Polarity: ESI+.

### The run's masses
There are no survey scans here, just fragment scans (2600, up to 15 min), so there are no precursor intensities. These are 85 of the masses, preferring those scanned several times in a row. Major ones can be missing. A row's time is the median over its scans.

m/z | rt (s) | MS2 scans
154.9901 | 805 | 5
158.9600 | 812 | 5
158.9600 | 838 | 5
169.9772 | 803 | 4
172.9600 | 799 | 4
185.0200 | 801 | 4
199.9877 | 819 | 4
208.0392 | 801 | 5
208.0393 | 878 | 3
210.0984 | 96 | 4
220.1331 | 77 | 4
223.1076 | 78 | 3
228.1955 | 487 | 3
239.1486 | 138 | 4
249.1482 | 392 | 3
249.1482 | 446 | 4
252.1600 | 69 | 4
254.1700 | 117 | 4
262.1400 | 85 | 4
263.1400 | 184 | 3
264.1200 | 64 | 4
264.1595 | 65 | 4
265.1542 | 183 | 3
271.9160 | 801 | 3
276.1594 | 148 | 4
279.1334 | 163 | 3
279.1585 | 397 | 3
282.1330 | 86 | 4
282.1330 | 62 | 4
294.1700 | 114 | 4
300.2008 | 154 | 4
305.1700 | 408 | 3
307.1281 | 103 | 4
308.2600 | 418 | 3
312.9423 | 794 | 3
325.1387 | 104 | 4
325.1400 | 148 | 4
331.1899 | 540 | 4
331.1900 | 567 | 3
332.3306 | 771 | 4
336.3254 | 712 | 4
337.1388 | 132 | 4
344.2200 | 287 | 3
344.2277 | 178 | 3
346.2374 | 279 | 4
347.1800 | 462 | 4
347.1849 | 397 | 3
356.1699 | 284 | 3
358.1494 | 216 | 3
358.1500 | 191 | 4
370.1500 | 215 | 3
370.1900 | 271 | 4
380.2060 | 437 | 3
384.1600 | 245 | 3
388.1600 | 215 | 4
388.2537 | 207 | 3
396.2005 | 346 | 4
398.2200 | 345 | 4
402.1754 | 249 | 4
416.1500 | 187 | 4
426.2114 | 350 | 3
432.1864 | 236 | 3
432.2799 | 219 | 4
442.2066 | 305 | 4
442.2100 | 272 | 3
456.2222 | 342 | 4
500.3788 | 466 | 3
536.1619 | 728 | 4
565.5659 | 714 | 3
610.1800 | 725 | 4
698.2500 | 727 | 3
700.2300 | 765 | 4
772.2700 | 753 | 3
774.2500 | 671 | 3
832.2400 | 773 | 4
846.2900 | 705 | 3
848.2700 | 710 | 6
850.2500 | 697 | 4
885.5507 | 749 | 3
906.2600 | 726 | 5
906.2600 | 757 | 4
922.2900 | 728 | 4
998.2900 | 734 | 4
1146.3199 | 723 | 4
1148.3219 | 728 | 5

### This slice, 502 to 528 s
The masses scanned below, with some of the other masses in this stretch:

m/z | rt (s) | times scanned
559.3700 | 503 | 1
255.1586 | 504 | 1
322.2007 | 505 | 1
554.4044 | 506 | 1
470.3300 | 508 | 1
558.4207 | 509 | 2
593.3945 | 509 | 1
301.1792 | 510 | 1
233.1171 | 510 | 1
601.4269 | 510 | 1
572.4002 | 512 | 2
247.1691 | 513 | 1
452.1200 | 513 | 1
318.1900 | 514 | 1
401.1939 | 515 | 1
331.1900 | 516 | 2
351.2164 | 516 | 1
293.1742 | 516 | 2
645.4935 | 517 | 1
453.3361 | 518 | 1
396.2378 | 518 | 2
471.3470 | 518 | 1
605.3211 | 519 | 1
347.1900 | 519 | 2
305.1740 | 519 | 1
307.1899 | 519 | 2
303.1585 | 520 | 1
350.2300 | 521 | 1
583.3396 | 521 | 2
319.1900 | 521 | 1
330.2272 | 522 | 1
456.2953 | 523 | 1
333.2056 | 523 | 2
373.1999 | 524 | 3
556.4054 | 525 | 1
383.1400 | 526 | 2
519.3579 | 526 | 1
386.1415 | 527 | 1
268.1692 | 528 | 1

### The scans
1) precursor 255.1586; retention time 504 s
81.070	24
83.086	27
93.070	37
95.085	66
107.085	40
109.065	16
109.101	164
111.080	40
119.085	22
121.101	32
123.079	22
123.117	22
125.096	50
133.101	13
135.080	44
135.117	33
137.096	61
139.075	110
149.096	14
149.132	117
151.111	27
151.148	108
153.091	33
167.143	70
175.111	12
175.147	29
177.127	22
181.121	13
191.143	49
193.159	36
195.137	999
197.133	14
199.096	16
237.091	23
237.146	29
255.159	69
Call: Ion formula C14H23O4+; adduct and structure open. (p = 0.99).
Annotated peaks:
m/z 255.159 precursor
m/z 195.137 C12H19O2+ loss of C2H4O2
m/z 191.143 C13H19O+ loss of CH2O2 + H2O
m/z 167.143 C11H19O+ loss of C3H4O3
m/z 151.148 C11H19+
m/z 149.132 C11H17+
m/z 139.075 C8H11O2+
m/z 137.096 C9H13O+
m/z 135.080 C9H11O+
m/z 125.096 C8H13O+
m/z 111.080 C7H11O+
m/z 109.101 C8H13+
m/z 107.085 C8H11+
m/z 95.085 C7H11+

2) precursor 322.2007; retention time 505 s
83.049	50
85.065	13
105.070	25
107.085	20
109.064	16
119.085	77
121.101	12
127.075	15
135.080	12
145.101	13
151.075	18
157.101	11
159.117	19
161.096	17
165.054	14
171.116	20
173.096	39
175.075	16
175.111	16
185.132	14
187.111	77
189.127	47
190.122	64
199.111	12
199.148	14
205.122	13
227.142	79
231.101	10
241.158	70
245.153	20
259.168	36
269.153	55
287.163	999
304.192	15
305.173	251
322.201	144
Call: Ion C18H28NO4+, likely [M+NH4]+ of C18H24O4; structure open. (p = 0.99).
Annotated peaks:
m/z 322.201 precursor
m/z 305.173 C18H25O4+ loss of NH3
m/z 287.163 C18H23O3+ loss of H2O + NH3
m/z 269.153 C18H21O2+ loss of 2 H2O + NH3
m/z 241.158 C17H21O+
m/z 227.142 C16H19O+
m/z 190.122 C12H16NO+
m/z 189.127 C13H17O+
m/z 187.111 C13H15O+
m/z 119.085 C9H11+
m/z 83.049 C5H7O+
Possible structures for C18H24O4 [M+NH4]+ (probability):
CC1=CC(=O)C(C)(CCC(=O)O)C2C3CC4CC12CC4(C)O3 (0.14)
CC(C=CC1(O)C(C)=C(C2CC2)C(=O)CC1(C)C)=CC(=O)O (0.13)
C=CCC1=C(C)C(O)(C=CC(C)=CC(=O)O)C(C)(C)CC1=O (0.06)
CC12CCC34CC3(CC(=O)O)C(=O)CCC4C1(C)CCC2=O (0.06)
not listed (0.61)

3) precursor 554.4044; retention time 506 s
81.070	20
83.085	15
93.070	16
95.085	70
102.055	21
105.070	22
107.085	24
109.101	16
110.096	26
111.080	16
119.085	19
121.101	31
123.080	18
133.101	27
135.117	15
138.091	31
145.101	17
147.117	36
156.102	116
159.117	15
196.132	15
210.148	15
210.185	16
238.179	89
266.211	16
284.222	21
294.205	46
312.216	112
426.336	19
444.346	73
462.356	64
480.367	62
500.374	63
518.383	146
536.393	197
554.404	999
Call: Ion formula C31H56NO7+; adduct and structure open. (p = 0.91).
Annotated peaks:
m/z 554.404 precursor
m/z 536.393 C31H54NO6+ loss of H2O
m/z 518.383 C31H52NO5+ loss of 2 H2O
m/z 500.374 C31H50NO4+ loss of 3 H2O
m/z 480.367 C28H50NO5+ loss of C3H6O2
m/z 462.356 C28H48NO4+ loss of C3H8O3
m/z 444.346 C28H46NO3+
m/z 426.336 C28H44NO2+
m/z 312.216 C17H30NO4+
m/z 294.205 C17H28NO3+
m/z 284.222 C16H30NO3+
m/z 266.211 C16H28NO2+
m/z 238.179 C14H24NO2+
m/z 210.185 C13H24NO+
m/z 210.148 C12H20NO2+
m/z 196.132 C11H18NO2+
m/z 159.117 C12H15+
m/z 156.102 C8H14NO2+
m/z 147.117 C11H15+
m/z 145.101 C11H13+
m/z 138.091 C8H12NO+
m/z 135.117 C10H15+
m/z 133.101 C10H13+
m/z 123.080 C8H11O+
m/z 121.101 C9H13+
m/z 119.085 C9H11+
m/z 111.080 C7H11O+
m/z 110.096 C7H12N+
m/z 109.101 C8H13+
m/z 107.085 C8H11+
m/z 105.070 C8H9+
m/z 102.055 C4H8NO2+
m/z 95.085 C7H11+
m/z 93.070 C7H9+
m/z 83.085 C6H11+
m/z 81.070 C6H9+

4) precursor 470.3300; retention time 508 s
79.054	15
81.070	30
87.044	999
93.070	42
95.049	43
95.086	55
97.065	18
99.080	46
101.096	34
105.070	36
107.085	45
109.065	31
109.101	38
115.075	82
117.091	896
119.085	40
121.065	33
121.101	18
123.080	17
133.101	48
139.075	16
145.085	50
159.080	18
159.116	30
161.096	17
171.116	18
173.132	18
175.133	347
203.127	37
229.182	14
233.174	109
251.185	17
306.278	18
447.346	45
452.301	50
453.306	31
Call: Ion C22H48NO9+, likely [M+NH4]+ of C22H44O9; structure open. (p = 0.93). Class: Organooxygen compounds.
Annotated peaks:
m/z 233.174 C12H25O4+
m/z 175.133 C9H19O3+
m/z 145.085 C7H13O3+
m/z 133.101 C10H13+
m/z 119.085 C9H11+
m/z 117.091 C6H13O2+
m/z 115.075 C6H11O2+
m/z 107.085 C8H11+
m/z 99.080 C6H11O+
m/z 95.086 C7H11+
m/z 95.049 C6H7O+
m/z 93.070 C7H9+
m/z 87.044 C4H7O2+

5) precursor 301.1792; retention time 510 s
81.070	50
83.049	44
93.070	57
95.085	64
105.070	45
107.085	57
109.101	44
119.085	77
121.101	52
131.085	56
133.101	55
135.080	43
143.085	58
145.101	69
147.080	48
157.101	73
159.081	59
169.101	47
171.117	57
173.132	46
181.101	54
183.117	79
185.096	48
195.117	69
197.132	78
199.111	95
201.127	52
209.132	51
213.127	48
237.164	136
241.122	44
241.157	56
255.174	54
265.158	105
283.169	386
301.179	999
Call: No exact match. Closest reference: 3,8,12,16-tetramethyl-7,18-dioxatricyclo[13.3.0.06,8]octadeca-2,11,15-trien-17-one, CC1=CCCC2(C)OC2CCC(C)=CC2OC(=O)C(C)=C2CC1 ([M+H]+ 317.2111), shifted by -16.0313 (-CH4). (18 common, 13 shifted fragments) Formula C19H24O3, [M+H]+. The link is tentative.
Annotated peaks:
m/z 301.179 precursor
m/z 283.169 C19H23O2+ loss of H2O
m/z 265.158 C19H21O+ loss of 2 H2O
m/z 255.174 C18H23O+ loss of CH2O2
m/z 241.157 C17H21O+ loss of C2H4O2
m/z 237.164 C18H21+ loss of CH2O2 + H2O
m/z 201.127 C14H17O+
m/z 197.132 C15H17+
m/z 195.117 C15H15+
m/z 185.096 C13H13O+
m/z 183.117 C14H15+
m/z 181.101 C14H13+
m/z 173.132 C13H17+
m/z 171.117 C13H15+
m/z 169.101 C13H13+
m/z 159.081 C11H11O+
m/z 157.101 C12H13+
m/z 147.080 C10H11O+
m/z 145.101 C11H13+
m/z 143.085 C11H11+
m/z 135.080 C9H11O+
m/z 133.101 C10H13+
m/z 131.085 C10H11+
m/z 121.101 C9H13+
m/z 119.085 C9H11+
m/z 109.101 C8H13+
m/z 107.085 C8H11+
m/z 105.070 C8H9+
m/z 95.085 C7H11+
m/z 93.070 C7H9+
m/z 81.070 C6H9+

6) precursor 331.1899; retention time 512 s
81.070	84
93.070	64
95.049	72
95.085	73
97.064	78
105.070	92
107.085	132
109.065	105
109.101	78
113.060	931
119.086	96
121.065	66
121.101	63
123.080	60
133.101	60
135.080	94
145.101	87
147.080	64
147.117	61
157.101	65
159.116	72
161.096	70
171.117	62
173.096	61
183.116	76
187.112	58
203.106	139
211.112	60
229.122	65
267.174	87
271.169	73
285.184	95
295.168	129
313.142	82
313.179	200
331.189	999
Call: Ion formula C20H27O4+; adduct and structure open. (p = 1.00).
Annotated peaks:
m/z 331.189 precursor
m/z 313.179 C20H25O3+ loss of H2O
m/z 295.168 C20H23O2+ loss of 2 H2O
m/z 285.184 C19H25O2+ loss of CH2O2
m/z 271.169 C18H23O2+ loss of C2H4O2
m/z 267.174 C19H23O+ loss of CH2O2 + H2O
m/z 229.122 C15H17O2+
m/z 211.112 C15H15O+
m/z 203.106 C13H15O2+
m/z 187.112 C13H15O+
m/z 183.116 C14H15+
m/z 173.096 C12H13O+
m/z 171.117 C13H15+
m/z 161.096 C11H13O+
m/z 159.116 C12H15+
m/z 157.101 C12H13+
m/z 147.117 C11H15+
m/z 147.080 C10H11O+
m/z 145.101 C11H13+
m/z 135.080 C9H11O+
m/z 133.101 C10H13+
m/z 123.080 C8H11O+
m/z 121.101 C9H13+
m/z 121.065 C8H9O+
m/z 119.086 C9H11+
m/z 113.060 C6H9O2+
m/z 109.101 C8H13+
m/z 109.065 C7H9O+
m/z 107.085 C8H11+
m/z 105.070 C8H9+
m/z 97.064 C6H9O+
m/z 95.085 C7H11+
m/z 95.049 C6H7O+
m/z 93.070 C7H9+
m/z 81.070 C6H9+

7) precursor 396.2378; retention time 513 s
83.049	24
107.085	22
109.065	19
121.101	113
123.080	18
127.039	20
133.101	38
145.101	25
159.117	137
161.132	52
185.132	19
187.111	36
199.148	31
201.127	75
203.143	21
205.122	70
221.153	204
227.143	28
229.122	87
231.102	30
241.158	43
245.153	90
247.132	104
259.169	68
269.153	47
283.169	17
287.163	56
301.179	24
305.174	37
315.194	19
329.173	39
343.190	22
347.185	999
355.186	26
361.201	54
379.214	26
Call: Ion formula C21H34NO6+; adduct and structure open. (p = 1.00).
Annotated peaks:
m/z 361.201 C21H29O5+ loss of H2O + NH3
m/z 347.185 C20H27O5+
m/z 287.163 C18H23O3+
m/z 269.153 C18H21O2+
m/z 259.169 C17H23O2+
m/z 247.132 C15H19O3+
m/z 245.153 C16H21O2+
m/z 221.153 C14H21O2+
m/z 205.122 C13H17O2+
m/z 201.127 C14H17O+
m/z 161.132 C12H17+
m/z 159.117 C12H15+
m/z 121.101 C9H13+

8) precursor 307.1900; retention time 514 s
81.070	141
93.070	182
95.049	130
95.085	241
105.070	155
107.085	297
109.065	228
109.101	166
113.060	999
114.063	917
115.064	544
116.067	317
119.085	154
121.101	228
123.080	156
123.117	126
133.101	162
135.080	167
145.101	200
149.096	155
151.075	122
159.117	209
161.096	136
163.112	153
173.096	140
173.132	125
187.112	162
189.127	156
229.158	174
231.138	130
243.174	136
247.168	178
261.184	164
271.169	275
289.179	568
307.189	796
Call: Ion formula C18H27O4+; adduct and structure open. (p = 0.99).
Annotated peaks:
m/z 307.189 precursor
m/z 289.179 C18H25O3+ loss of H2O
m/z 271.169 C18H23O2+ loss of 2 H2O
m/z 261.184 C17H25O2+ loss of CH2O2
m/z 247.168 C16H23O2+ loss of C2H4O2
m/z 243.174 C17H23O+ loss of CH2O2 + H2O
m/z 231.138 C15H19O2+ loss of C3H8O2
m/z 229.158 C16H21O+ loss of C2H6O3
m/z 189.127 C13H17O+
m/z 187.112 C13H15O+
m/z 173.132 C13H17+
m/z 173.096 C12H13O+
m/z 163.112 C11H15O+
m/z 161.096 C11H13O+
m/z 159.117 C12H15+
m/z 151.075 C9H11O2+
m/z 149.096 C10H13O+
m/z 145.101 C11H13+
m/z 135.080 C9H11O+
m/z 133.101 C10H13+
m/z 123.117 C9H15+
m/z 123.080 C8H11O+
m/z 121.101 C9H13+
m/z 119.085 C9H11+
m/z 113.060 C6H9O2+
m/z 109.101 C8H13+
m/z 109.065 C7H9O+
m/z 107.085 C8H11+
m/z 105.070 C8H9+
m/z 95.085 C7H11+
m/z 95.049 C6H7O+
m/z 93.070 C7H9+
m/z 81.070 C6H9+
Possible structures (probability):
CC(C=CC1(O)C(C)=C(C(C)C)C(=O)CC1(C)C)=CC(=O)O as [M+H]+ (0.04)
Libertalide N, CC1CCC2C(C1)CC1OCC(=CC=O)C(=O)C2(C)C1(C)O as [M+H]+ (0.04)
CC(=O)CC1OC2OC3(C)CCC4C(C)CCC(C1C)C24OO3 as [M+H-H2O]+ (0.04)
not listed (0.88)

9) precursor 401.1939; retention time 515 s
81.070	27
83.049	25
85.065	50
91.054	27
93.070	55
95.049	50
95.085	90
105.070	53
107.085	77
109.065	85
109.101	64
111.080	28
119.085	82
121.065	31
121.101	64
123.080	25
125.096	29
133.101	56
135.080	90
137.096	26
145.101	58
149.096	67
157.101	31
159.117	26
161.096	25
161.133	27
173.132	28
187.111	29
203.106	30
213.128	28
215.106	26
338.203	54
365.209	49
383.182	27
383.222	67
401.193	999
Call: Tentative composition C21H30NaO6+. This ion alone may not settle the call. (p = 0.64).
Annotated peaks:
m/z 401.193 precursor
m/z 383.182 C21H28NaO5+ loss of H2O
m/z 215.106 C14H15O2+
m/z 213.128 C15H17O+
m/z 203.106 C13H15O2+
m/z 187.111 C13H15O+
m/z 173.132 C13H17+
m/z 161.133 C12H17+
m/z 161.096 C11H13O+
m/z 159.117 C12H15+
m/z 157.101 C12H13+
m/z 149.096 C10H13O+
m/z 145.101 C11H13+
m/z 137.096 C9H13O+
m/z 135.080 C9H11O+
m/z 133.101 C10H13+
m/z 125.096 C8H13O+
m/z 123.080 C8H11O+
m/z 121.101 C9H13+
m/z 121.065 C8H9O+
m/z 119.085 C9H11+
m/z 111.080 C7H11O+
m/z 109.101 C8H13+
m/z 109.065 C7H9O+
m/z 107.085 C8H11+
m/z 105.070 C8H9+
m/z 95.085 C7H11+
m/z 95.049 C6H7O+
m/z 93.070 C7H9+
m/z 91.054 C7H7+
m/z 85.065 C5H9O+
m/z 83.049 C5H7O+
m/z 81.070 C6H9+

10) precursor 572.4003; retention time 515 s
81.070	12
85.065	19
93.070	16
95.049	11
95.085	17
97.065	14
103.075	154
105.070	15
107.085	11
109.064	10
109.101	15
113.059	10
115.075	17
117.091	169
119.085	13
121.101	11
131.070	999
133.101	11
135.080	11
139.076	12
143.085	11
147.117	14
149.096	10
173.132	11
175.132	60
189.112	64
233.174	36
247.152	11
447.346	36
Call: Ion C27H58NO11+, likely [M+NH4]+ of C27H54O11; structure open. (p = 0.98). Class: Organooxygen compounds.
Annotated peaks:
m/z 189.112 C9H17O4+
m/z 175.132 C9H19O3+
m/z 131.070 C6H11O3+
m/z 117.091 C6H13O2+
m/z 103.075 C5H11O2+
Possible structures for C27H54O11 [M+NH4]+ (probability):
CC(O)COC(C)COC(C)COC(C)COC(C)COC(C)COC(C)COC(C)COC(C)C(=O)O (in silico) (0.21)
CC(O)COC(C)COC(C)COC(C)C(=O)OC(C)COC(C)COC(C)COC(C)COC(C)CO (0.06)
CC(O)COC(C)COC(C)COC(C)COC(C)COC(C)COC(C)COC(C)COCCC(=O)O (0.04)
not listed (0.69)

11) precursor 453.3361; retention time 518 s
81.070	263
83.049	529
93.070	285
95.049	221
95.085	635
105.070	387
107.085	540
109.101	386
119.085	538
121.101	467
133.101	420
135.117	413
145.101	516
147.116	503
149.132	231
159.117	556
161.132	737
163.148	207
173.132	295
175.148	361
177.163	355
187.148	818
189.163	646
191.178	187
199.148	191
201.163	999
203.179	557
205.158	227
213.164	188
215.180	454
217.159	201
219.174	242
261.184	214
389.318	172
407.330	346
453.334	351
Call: Ion formula C30H45O3+; adduct and structure open. (p = 1.00).
Annotated peaks:
m/z 453.334 precursor
m/z 407.330 C29H43O+ loss of CH2O2
m/z 389.318 C29H41+ loss of CH2O2 + H2O
m/z 261.184 C17H25O2+
m/z 219.174 C15H23O+
m/z 217.159 C15H21O+
m/z 215.180 C16H23+
m/z 213.164 C16H21+
m/z 205.158 C14H21O+
m/z 203.179 C15H23+
m/z 201.163 C15H21+
m/z 199.148 C15H19+
m/z 191.178 C14H23+
m/z 189.163 C14H21+
m/z 187.148 C14H19+
m/z 177.163 C13H21+
m/z 175.148 C13H19+
m/z 173.132 C13H17+
m/z 163.148 C12H19+
m/z 161.132 C12H17+
m/z 159.117 C12H15+
m/z 149.132 C11H17+
m/z 147.116 C11H15+
m/z 145.101 C11H13+
m/z 135.117 C10H15+
m/z 133.101 C10H13+
m/z 121.101 C9H13+
m/z 119.085 C9H11+
m/z 109.101 C8H13+
m/z 107.085 C8H11+
m/z 105.070 C8H9+
m/z 95.085 C7H11+
m/z 95.049 C6H7O+
m/z 93.070 C7H9+
m/z 83.049 C5H7O+
m/z 81.070 C6H9+

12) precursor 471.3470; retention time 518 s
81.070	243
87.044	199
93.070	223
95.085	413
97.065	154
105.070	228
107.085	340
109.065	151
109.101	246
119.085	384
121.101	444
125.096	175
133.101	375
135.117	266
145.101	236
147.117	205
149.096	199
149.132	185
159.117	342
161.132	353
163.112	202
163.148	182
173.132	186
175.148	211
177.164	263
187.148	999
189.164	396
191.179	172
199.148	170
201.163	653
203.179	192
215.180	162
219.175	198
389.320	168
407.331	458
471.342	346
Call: Ion formula C30H47O4+; adduct and structure open. (p = 1.00). Class: Prenol lipids.
Annotated peaks:
m/z 471.342 precursor
m/z 407.331 C29H43O+ loss of CH2O2 + H2O
m/z 389.320 C29H41+
m/z 219.175 C15H23O+
m/z 215.180 C16H23+
m/z 203.179 C15H23+
m/z 201.163 C15H21+
m/z 199.148 C15H19+
m/z 191.179 C14H23+
m/z 189.164 C14H21+
m/z 187.148 C14H19+
m/z 177.164 C13H21+
m/z 175.148 C13H19+
m/z 173.132 C13H17+
m/z 163.148 C12H19+
m/z 163.112 C11H15O+
m/z 161.132 C12H17+
m/z 159.117 C12H15+
m/z 149.132 C11H17+
m/z 149.096 C10H13O+
m/z 147.117 C11H15+
m/z 145.101 C11H13+
m/z 135.117 C10H15+
m/z 133.101 C10H13+
m/z 125.096 C8H13O+
m/z 121.101 C9H13+
m/z 119.085 C9H11+
m/z 109.101 C8H13+
m/z 109.065 C7H9O+
m/z 107.085 C8H11+
m/z 105.070 C8H9+
m/z 97.065 C6H9O+
m/z 95.085 C7H11+
m/z 93.070 C7H9+
m/z 87.044 C4H7O2+
m/z 81.070 C6H9+

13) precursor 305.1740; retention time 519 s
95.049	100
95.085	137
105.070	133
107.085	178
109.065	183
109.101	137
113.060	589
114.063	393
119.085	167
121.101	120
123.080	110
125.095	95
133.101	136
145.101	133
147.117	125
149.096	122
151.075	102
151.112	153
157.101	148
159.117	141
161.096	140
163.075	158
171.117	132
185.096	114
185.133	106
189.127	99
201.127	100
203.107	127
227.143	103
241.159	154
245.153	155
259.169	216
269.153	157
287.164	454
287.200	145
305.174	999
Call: Ion formula C18H25O4+; adduct and structure open. (p = 0.99).
Annotated peaks:
m/z 305.174 precursor
m/z 287.164 C18H23O3+ loss of H2O
m/z 269.153 C18H21O2+ loss of 2 H2O
m/z 259.169 C17H23O2+ loss of CH2O2
m/z 245.153 C16H21O2+ loss of C2H4O2
m/z 241.159 C17H21O+ loss of CH2O2 + H2O
m/z 227.143 C16H19O+ loss of C2H6O3
m/z 203.107 C13H15O2+
m/z 201.127 C14H17O+
m/z 189.127 C13H17O+
m/z 185.133 C14H17+
m/z 185.096 C13H13O+
m/z 171.117 C13H15+
m/z 163.075 C10H11O2+
m/z 161.096 C11H13O+
m/z 159.117 C12H15+
m/z 157.101 C12H13+
m/z 151.112 C10H15O+
m/z 151.075 C9H11O2+
m/z 149.096 C10H13O+
m/z 147.117 C11H15+
m/z 145.101 C11H13+
m/z 133.101 C10H13+
m/z 125.095 C8H13O+
m/z 123.080 C8H11O+
m/z 121.101 C9H13+
m/z 119.085 C9H11+
m/z 113.060 C6H9O2+
m/z 109.101 C8H13+
m/z 109.065 C7H9O+
m/z 107.085 C8H11+
m/z 105.070 C8H9+
m/z 95.085 C7H11+
m/z 95.049 C6H7O+

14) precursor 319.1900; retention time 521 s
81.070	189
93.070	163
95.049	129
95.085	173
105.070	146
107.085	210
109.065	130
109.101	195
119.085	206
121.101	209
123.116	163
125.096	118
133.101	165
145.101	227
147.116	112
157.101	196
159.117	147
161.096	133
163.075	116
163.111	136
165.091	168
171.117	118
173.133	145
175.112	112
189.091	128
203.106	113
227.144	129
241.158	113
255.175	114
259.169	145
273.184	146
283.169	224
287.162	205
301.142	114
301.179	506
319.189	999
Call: Ion formula C19H27O4+; adduct and structure open. (p = 1.00).
Annotated peaks:
m/z 319.189 precursor
m/z 301.179 C19H25O3+ loss of H2O
m/z 283.169 C19H23O2+ loss of 2 H2O
m/z 273.184 C18H25O2+ loss of CH2O2
m/z 259.169 C17H23O2+ loss of C2H4O2
m/z 255.175 C18H23O+ loss of CH2O2 + H2O
m/z 241.158 C17H21O+ loss of C2H6O3
m/z 203.106 C13H15O2+
m/z 189.091 C12H13O2+
m/z 175.112 C12H15O+
m/z 173.133 C13H17+
m/z 171.117 C13H15+
m/z 165.091 C10H13O2+
m/z 163.111 C11H15O+
m/z 163.075 C10H11O2+
m/z 161.096 C11H13O+
m/z 159.117 C12H15+
m/z 157.101 C12H13+
m/z 147.116 C11H15+
m/z 145.101 C11H13+
m/z 133.101 C10H13+
m/z 125.096 C8H13O+
m/z 123.116 C9H15+
m/z 121.101 C9H13+
m/z 119.085 C9H11+
m/z 109.101 C8H13+
m/z 109.065 C7H9O+
m/z 107.085 C8H11+
m/z 105.070 C8H9+
m/z 95.085 C7H11+
m/z 95.049 C6H7O+
m/z 93.070 C7H9+
m/z 81.070 C6H9+

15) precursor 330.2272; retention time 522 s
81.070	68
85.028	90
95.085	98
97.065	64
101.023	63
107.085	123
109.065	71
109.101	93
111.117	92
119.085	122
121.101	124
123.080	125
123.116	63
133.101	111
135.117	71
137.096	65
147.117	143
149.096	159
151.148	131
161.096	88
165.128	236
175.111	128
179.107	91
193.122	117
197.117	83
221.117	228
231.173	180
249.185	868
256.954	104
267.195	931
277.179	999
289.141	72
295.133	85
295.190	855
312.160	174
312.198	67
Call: Ion C17H32NO5+, likely [M+NH4]+ of C17H28O5; structure open. (p = 0.99).
Annotated peaks:
m/z 295.190 C17H27O4+ loss of H2O + NH3
m/z 277.179 C17H25O3+ loss of 2 H2O + NH3
m/z 267.195 C16H27O3+ loss of CH5NO2
m/z 249.185 C16H25O2+
m/z 231.173 C16H23O+
m/z 197.117 C11H17O3+
m/z 179.107 C11H15O2+
m/z 175.111 C12H15O+
m/z 165.128 C11H17O+
m/z 161.096 C11H13O+
m/z 151.148 C11H19+
m/z 149.096 C10H13O+
m/z 147.117 C11H15+
m/z 137.096 C9H13O+
m/z 135.117 C10H15+
m/z 133.101 C10H13+
m/z 123.116 C9H15+
m/z 123.080 C8H11O+
m/z 121.101 C9H13+
m/z 119.085 C9H11+
m/z 111.117 C8H15+
m/z 109.101 C8H13+
m/z 109.065 C7H9O+
m/z 107.085 C8H11+
m/z 101.023 C4H5O3+
m/z 97.065 C6H9O+
m/z 95.085 C7H11+
m/z 85.028 C4H5O2+
m/z 81.070 C6H9+

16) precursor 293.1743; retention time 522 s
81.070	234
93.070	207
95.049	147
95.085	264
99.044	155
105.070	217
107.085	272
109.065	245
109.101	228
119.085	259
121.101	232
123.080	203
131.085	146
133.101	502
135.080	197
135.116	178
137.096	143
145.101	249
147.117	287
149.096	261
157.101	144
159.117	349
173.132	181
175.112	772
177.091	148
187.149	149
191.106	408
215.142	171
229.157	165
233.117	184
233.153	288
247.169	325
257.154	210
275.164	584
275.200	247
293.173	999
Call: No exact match. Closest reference: Dihydroartemisinin, CC1CCC2C(C)C(O)OC3OC4(C)CCC1C32OO4 ([M+H-H2O]+ 267.1591), shifted by +26.0157 (+C2H2). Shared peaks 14, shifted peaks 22. Ion formula C17H25O4+. The link is tentative.
Annotated peaks:
m/z 293.173 precursor
m/z 275.164 C17H23O3+ loss of H2O
m/z 257.154 C17H21O2+ loss of 2 H2O
m/z 247.169 C16H23O2+ loss of CH2O2
m/z 233.153 C15H21O2+ loss of C2H4O2
m/z 215.142 C15H19O+ loss of C2H6O3
m/z 191.106 C12H15O2+
m/z 187.149 C14H19+
m/z 177.091 C11H13O2+
m/z 175.112 C12H15O+
m/z 173.132 C13H17+
m/z 159.117 C12H15+
m/z 157.101 C12H13+
m/z 149.096 C10H13O+
m/z 147.117 C11H15+
m/z 145.101 C11H13+
m/z 135.116 C10H15+
m/z 135.080 C9H11O+
m/z 133.101 C10H13+
m/z 131.085 C10H11+
m/z 123.080 C8H11O+
m/z 121.101 C9H13+
m/z 119.085 C9H11+
m/z 109.065 C7H9O+
m/z 107.085 C8H11+
m/z 105.070 C8H9+
m/z 95.085 C7H11+
m/z 95.049 C6H7O+
m/z 93.070 C7H9+
m/z 81.070 C6H9+

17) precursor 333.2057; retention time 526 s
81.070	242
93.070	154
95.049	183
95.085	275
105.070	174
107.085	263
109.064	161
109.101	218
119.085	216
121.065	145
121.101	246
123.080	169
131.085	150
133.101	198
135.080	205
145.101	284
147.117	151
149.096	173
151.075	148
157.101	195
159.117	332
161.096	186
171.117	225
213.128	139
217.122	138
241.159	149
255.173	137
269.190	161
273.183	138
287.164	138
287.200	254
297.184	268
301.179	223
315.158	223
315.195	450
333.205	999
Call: Ion formula C20H29O4+; adduct and structure open. (p = 1.00).
Annotated peaks:
m/z 333.205 precursor
m/z 315.195 C20H27O3+ loss of H2O
m/z 301.179 C19H25O3+ loss of CH4O
m/z 297.184 C20H25O2+ loss of 2 H2O
m/z 287.200 C19H27O2+ loss of CH2O2
m/z 287.164 C18H23O3+ loss of C2H6O
m/z 273.183 C18H25O2+ loss of C2H4O2
m/z 269.190 C19H25O+ loss of CH2O2 + H2O
m/z 255.173 C18H23O+ loss of C2H6O3
m/z 241.159 C17H21O+ loss of C3H8O3
m/z 217.122 C14H17O2+
m/z 213.128 C15H17O+
m/z 171.117 C13H15+
m/z 161.096 C11H13O+
m/z 159.117 C12H15+
m/z 157.101 C12H13+
m/z 151.075 C9H11O2+
m/z 149.096 C10H13O+
m/z 147.117 C11H15+
m/z 145.101 C11H13+
m/z 135.080 C9H11O+
m/z 133.101 C10H13+
m/z 131.085 C10H11+
m/z 123.080 C8H11O+
m/z 121.101 C9H13+
m/z 121.065 C8H9O+
m/z 119.085 C9H11+
m/z 109.101 C8H13+
m/z 109.064 C7H9O+
m/z 107.085 C8H11+
m/z 105.070 C8H9+
m/z 95.085 C7H11+
m/z 95.049 C6H7O+
m/z 93.070 C7H9+
m/z 81.070 C6H9+

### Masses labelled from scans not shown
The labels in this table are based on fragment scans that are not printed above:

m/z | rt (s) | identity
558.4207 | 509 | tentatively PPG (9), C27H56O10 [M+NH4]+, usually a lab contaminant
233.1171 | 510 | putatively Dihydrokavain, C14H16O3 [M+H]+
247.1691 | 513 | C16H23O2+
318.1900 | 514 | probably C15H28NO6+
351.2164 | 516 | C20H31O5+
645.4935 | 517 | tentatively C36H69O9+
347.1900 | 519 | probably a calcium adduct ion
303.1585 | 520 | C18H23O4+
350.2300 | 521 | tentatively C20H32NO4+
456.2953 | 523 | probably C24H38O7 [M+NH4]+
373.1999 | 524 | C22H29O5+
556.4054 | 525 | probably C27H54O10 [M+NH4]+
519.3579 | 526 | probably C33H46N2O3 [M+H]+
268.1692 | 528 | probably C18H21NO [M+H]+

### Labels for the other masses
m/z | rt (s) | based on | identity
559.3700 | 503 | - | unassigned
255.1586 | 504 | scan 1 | C14H23O4+
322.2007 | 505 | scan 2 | probably C18H24O4 [M+NH4]+
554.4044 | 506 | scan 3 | C31H56NO7+
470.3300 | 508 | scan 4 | probably C22H44O9 [M+NH4]+
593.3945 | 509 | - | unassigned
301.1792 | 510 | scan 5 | probably C19H24O3 [M+H]+
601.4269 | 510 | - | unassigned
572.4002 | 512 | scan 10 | probably C27H54O11 [M+NH4]+
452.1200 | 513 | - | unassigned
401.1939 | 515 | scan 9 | tentatively C21H30NaO6+
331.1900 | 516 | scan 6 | C20H27O4+
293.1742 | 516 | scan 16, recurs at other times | C17H25O4+ (perhaps background, or a peak's tail)
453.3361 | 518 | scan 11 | C30H45O3+
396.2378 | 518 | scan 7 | C21H34NO6+
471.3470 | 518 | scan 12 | C30H47O4+
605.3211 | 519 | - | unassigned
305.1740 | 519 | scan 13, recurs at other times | C18H25O4+ (perhaps background, or a peak's tail)
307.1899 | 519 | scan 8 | C18H27O4+
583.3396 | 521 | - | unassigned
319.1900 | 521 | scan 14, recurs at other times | C19H27O4+ (perhaps background, or a peak's tail)
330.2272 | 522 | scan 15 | probably C17H28O5 [M+NH4]+
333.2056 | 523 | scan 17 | C20H29O4+
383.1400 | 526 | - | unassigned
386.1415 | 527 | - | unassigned